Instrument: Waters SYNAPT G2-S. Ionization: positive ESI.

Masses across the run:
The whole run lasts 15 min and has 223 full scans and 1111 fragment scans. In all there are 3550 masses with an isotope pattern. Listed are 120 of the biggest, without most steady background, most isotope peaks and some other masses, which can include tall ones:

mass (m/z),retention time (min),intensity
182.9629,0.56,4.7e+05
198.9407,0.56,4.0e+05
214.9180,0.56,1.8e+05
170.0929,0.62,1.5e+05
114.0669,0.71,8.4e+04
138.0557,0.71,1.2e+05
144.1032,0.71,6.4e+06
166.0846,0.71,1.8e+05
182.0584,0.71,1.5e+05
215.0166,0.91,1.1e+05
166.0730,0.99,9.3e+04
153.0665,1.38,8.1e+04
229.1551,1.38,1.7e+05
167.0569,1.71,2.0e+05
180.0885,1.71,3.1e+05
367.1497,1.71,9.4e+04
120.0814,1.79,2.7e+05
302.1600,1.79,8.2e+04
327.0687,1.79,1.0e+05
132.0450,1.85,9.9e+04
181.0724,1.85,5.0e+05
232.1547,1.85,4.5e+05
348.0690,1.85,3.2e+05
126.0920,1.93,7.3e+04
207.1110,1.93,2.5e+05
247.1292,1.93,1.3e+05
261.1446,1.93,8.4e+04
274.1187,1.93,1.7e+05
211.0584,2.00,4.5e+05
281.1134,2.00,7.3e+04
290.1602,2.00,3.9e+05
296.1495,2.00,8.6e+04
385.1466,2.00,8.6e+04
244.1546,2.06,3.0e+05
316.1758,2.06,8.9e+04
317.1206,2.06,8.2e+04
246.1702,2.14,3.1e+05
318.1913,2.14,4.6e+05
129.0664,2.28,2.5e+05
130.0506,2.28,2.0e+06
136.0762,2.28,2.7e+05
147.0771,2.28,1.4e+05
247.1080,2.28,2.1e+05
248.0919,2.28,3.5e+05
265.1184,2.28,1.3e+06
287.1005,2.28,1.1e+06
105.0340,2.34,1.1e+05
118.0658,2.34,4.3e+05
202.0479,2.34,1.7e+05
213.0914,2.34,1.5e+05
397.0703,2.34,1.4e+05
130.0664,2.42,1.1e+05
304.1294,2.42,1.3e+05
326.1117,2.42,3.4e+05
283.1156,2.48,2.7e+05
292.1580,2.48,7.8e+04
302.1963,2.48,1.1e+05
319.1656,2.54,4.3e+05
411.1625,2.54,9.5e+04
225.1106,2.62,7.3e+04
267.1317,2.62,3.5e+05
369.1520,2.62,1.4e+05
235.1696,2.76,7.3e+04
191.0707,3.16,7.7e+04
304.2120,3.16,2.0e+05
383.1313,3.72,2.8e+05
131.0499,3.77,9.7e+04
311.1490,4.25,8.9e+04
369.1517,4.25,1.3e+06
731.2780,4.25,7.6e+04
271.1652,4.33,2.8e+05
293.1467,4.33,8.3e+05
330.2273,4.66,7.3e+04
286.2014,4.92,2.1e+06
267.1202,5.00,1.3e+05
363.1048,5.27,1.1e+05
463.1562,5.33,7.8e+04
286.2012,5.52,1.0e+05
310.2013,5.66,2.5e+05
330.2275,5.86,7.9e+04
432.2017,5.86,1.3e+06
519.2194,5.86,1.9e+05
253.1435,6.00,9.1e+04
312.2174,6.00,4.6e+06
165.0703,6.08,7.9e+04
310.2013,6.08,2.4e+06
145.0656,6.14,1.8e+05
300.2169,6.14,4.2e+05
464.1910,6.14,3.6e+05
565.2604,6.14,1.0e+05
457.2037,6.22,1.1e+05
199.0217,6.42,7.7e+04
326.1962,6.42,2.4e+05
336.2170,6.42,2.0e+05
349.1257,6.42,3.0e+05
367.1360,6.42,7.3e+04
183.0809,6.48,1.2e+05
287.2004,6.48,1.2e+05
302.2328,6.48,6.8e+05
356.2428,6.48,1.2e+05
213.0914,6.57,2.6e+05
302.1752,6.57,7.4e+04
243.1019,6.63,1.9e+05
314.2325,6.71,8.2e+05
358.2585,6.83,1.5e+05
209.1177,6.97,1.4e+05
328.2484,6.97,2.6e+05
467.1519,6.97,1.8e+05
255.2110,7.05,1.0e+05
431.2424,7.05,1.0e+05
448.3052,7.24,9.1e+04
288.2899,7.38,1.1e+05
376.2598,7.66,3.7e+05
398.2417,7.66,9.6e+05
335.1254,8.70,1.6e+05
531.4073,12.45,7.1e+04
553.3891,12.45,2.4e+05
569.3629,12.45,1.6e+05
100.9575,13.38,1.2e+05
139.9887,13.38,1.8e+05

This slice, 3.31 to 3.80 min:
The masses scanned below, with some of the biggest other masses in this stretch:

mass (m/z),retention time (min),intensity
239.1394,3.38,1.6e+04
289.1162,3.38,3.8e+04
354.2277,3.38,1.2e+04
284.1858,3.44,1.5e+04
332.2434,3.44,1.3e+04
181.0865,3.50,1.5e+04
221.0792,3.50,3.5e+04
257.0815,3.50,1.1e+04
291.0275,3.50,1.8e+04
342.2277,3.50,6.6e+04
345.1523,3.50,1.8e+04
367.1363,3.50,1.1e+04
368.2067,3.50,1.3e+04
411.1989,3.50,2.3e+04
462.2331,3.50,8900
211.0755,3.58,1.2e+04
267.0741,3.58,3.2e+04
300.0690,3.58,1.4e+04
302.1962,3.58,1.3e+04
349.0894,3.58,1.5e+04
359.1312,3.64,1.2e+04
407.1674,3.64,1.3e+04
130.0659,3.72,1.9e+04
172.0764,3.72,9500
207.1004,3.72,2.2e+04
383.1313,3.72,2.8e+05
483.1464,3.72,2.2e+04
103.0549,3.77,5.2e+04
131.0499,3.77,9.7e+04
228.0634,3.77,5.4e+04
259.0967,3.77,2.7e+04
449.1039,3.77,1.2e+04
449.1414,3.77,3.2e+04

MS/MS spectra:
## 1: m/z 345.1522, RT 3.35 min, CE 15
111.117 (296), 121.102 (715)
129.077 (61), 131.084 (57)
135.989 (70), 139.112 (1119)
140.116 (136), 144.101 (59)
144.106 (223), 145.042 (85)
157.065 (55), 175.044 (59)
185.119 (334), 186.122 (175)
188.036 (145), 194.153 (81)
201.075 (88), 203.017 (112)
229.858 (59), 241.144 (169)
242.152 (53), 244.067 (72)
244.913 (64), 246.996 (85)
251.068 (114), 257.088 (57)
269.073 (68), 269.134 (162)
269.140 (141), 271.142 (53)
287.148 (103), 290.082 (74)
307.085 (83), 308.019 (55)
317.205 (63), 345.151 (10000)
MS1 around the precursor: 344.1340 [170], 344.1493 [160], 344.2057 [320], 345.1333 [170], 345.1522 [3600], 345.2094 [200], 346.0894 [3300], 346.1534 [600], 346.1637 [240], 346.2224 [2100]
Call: By mass alone: 121.102 C9H13+, 111.117 C8H15+. Formula: undetermined. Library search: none.

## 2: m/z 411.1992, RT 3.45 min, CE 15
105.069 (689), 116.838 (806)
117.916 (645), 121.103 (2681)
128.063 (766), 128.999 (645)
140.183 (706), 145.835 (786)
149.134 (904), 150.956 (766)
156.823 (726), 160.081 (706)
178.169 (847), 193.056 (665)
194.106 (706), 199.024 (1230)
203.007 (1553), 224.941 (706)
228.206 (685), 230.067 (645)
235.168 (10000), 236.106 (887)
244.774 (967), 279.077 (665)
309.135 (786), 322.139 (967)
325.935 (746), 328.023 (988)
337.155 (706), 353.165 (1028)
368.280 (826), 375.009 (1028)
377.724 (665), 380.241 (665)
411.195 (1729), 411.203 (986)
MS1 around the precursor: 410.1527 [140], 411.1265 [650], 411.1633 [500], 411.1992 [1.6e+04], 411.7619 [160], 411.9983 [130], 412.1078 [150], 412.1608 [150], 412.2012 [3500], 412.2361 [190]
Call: Neutral losses: C6H8O6 to 235.168. By mass alone: 149.134 C11H17+. Formula: undetermined. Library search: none.

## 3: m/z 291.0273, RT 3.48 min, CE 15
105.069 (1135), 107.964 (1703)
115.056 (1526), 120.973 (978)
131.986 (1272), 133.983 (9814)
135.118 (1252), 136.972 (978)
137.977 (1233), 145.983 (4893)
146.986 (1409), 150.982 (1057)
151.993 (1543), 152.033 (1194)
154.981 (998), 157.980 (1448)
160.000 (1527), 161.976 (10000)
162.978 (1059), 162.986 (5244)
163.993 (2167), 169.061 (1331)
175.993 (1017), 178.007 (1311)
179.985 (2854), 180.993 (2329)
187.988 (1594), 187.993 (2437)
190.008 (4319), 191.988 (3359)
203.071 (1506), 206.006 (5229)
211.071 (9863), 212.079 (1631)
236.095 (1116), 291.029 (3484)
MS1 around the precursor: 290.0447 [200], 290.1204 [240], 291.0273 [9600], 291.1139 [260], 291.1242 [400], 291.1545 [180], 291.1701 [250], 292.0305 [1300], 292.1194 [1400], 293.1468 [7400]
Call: Neutral losses: SO3 to 211.071. Formula: undetermined. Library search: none.

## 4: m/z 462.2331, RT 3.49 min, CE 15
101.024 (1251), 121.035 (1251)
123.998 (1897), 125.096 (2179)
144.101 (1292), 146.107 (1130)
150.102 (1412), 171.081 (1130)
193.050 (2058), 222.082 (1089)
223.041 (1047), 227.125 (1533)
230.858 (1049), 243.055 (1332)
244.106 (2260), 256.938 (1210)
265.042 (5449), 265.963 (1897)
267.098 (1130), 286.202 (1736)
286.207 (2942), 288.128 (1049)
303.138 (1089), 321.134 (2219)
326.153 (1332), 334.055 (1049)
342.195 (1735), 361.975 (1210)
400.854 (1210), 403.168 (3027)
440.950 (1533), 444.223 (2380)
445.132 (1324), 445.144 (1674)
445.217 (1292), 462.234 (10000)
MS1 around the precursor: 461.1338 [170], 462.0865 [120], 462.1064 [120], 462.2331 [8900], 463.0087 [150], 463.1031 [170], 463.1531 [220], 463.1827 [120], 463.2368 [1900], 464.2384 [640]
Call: Neutral losses: H2O to 444.223, C6H8O6 to 286.202. Formula: undetermined. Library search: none.

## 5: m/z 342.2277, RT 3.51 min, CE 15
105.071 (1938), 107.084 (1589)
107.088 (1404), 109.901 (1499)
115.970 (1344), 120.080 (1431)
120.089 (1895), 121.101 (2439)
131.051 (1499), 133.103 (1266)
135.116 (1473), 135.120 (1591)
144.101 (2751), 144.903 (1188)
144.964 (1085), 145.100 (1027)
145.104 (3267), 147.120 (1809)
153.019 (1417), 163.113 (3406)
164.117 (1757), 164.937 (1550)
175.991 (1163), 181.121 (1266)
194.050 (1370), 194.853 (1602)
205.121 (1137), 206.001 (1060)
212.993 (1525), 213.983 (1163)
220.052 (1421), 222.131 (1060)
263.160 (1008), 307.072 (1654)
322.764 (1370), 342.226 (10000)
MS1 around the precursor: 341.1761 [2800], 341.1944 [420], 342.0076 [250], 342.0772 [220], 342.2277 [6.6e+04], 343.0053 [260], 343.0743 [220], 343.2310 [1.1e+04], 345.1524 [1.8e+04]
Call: Best ion formula, uncertain: C18H32NO5+. A better scan would help confirm this. Much of the strong signal is not assigned to this ion.

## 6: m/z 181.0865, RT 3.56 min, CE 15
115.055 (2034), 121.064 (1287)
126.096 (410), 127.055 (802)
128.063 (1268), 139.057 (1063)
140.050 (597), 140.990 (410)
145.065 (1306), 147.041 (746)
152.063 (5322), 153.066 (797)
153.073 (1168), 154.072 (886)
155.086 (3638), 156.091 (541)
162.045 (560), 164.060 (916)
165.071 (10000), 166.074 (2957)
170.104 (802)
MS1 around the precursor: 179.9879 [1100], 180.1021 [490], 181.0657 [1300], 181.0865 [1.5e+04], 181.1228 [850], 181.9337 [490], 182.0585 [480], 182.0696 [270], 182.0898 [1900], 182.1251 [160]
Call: Best ion formula, uncertain: C10H13O3+. A better scan would help confirm this. Much of the strong signal is not assigned to this ion.

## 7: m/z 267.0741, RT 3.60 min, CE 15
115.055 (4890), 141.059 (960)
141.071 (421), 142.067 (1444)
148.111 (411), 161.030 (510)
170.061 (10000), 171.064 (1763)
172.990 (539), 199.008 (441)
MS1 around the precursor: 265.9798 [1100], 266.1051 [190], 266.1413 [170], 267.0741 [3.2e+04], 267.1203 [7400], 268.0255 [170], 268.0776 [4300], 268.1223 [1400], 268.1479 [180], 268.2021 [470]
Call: By mass alone: 115.055 C9H7+. Tentative formulas, best first: C8H16N2O6P+ 0.12. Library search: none.

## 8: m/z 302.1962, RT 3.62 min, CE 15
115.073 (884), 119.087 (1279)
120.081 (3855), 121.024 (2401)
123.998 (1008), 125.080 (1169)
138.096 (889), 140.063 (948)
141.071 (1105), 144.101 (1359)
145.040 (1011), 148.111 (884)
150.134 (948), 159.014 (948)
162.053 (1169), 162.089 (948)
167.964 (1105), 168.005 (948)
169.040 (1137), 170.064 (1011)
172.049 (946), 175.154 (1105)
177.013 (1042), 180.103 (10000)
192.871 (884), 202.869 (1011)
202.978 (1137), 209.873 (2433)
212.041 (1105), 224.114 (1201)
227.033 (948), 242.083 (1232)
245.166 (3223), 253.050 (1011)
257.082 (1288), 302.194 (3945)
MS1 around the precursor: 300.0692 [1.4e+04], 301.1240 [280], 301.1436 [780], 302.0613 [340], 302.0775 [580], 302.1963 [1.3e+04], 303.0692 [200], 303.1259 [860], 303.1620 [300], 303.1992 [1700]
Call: Best ion formula, uncertain: C15H28NO5+. Another ion of the same compound would help confirm this. Much of the strong signal is not assigned to this ion.

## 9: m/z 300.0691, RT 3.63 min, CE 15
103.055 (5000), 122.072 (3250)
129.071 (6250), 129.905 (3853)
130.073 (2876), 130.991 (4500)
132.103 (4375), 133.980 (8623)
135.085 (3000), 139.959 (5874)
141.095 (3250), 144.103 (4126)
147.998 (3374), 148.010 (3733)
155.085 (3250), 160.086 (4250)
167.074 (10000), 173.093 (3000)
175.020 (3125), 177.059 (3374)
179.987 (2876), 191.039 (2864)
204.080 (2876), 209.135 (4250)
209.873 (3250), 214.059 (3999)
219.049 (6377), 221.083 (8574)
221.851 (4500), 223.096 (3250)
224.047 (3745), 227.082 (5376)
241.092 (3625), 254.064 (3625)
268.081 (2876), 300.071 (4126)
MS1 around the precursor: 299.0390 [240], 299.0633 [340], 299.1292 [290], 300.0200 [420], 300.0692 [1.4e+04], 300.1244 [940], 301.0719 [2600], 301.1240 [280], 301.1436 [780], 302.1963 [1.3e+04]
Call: Best ion formula, uncertain: C16H14NO3S+.

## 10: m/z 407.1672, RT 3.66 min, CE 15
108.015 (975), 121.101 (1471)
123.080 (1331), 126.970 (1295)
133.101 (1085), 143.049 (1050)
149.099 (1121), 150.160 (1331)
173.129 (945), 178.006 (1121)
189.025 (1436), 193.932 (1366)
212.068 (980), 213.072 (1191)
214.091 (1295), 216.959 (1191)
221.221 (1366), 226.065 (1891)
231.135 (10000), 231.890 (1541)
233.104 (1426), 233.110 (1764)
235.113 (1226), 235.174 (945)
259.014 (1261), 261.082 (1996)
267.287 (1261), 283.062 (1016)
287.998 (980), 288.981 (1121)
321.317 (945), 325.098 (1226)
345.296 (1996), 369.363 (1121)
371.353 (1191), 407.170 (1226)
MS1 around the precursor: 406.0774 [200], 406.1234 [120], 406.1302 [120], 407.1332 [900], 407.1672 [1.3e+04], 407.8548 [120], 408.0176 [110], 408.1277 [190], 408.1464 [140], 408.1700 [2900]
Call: Neutral losses: C6H8O6 to 231.135. By mass alone: 133.101 C10H13+. Formula: undetermined. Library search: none.

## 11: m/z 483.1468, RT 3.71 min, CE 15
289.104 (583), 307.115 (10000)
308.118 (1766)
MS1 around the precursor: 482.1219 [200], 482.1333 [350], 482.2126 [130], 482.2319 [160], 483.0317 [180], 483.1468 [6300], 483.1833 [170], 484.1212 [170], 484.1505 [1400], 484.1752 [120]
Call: Best ion formula, uncertain: C20H28NaO12+. (p = 0.76).
Assigned peaks: 307.115 = C14H20NaO6+ | 289.104 = C14H18NaO5+

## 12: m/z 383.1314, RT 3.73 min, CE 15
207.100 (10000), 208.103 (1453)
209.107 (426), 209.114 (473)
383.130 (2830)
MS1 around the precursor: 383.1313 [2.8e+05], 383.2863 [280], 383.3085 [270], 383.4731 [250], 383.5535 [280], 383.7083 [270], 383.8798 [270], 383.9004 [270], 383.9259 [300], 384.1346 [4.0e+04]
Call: C16H24NaO9+; most likely C16H24O9 as [M+Na]+. No structure assigned. A better scan would help confirm this. (p = 0.75).
Assigned peaks: 383.130 = C16H24NaO9+ (precursor) | 209.114 = C10H18NaO3+ | 207.100 = C10H16NaO3+

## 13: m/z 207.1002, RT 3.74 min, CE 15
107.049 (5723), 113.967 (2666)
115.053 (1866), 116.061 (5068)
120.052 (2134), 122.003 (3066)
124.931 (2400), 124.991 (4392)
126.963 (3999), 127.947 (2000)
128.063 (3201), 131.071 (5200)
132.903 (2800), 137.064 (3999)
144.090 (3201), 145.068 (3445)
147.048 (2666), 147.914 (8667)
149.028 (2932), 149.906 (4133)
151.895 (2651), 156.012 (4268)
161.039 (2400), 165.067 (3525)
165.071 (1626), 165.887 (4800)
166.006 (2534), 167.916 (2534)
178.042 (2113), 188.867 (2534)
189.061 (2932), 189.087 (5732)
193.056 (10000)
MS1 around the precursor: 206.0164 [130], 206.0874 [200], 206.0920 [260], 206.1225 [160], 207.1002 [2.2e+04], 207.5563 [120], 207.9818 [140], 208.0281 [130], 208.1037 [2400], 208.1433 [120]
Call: Appears at about the same time as scan 12, whose fragments include this mass, so it may be a piece formed before the scan. Without that clue: Best ion formula, uncertain: C12H15O3+. This spectrum alone may not be enough to confirm it. Much of the strong signal is not assigned to this ion.

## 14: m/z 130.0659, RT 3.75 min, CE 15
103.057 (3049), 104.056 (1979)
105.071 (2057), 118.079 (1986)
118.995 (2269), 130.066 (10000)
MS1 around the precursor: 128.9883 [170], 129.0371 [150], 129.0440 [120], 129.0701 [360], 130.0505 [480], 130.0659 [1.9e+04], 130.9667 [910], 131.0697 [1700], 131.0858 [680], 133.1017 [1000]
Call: The ion is C9H8N+. A better scan would help confirm this.

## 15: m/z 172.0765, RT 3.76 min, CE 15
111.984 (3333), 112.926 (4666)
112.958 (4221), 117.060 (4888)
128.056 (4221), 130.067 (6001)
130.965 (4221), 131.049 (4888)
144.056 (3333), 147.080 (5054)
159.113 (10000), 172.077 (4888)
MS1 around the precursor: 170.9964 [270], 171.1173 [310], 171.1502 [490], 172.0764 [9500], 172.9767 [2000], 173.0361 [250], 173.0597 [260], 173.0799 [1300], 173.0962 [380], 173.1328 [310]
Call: The ion is C11H10NO+. A better scan would help confirm this. Much of the strong signal is not assigned to this ion.

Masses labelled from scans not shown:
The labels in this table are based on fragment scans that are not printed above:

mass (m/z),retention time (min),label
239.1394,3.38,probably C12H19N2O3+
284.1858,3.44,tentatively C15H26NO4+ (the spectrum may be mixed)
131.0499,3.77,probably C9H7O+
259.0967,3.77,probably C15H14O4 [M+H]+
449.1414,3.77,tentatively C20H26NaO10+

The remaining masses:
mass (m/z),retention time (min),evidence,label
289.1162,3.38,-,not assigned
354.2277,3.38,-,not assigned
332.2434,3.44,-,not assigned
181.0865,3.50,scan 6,tentatively C10H13O3+ (the spectrum may be mixed)
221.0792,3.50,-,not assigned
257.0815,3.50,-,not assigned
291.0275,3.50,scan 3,not assigned
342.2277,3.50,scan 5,tentatively C18H32NO5+ (the spectrum may be mixed)
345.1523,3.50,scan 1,not assigned
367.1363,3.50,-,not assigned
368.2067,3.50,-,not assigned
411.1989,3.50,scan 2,not assigned
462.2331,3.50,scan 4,not assigned
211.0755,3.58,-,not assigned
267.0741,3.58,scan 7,not assigned
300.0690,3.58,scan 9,tentatively C16H14NO3S+
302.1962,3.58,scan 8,tentatively C15H28NO5+ (the spectrum may be mixed)
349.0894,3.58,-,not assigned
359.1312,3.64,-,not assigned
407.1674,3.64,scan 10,not assigned
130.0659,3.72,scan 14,probably C9H8N+
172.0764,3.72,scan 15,probably C11H10NO+ (the spectrum may be mixed)
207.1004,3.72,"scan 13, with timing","C12H15O3+, probably an in-source fragment of the molecule that gives 383.1313 (C16H24O9)"
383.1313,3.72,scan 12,probably C16H24O9 [M+Na]+
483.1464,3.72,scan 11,tentatively C20H28NaO12+
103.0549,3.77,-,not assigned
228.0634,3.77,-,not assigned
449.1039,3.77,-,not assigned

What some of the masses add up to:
- At 3.72 min, 2 masses probably come from one molecule, C16H24O9: 383.1313 [M+Na]+ and 207.1004 fragment.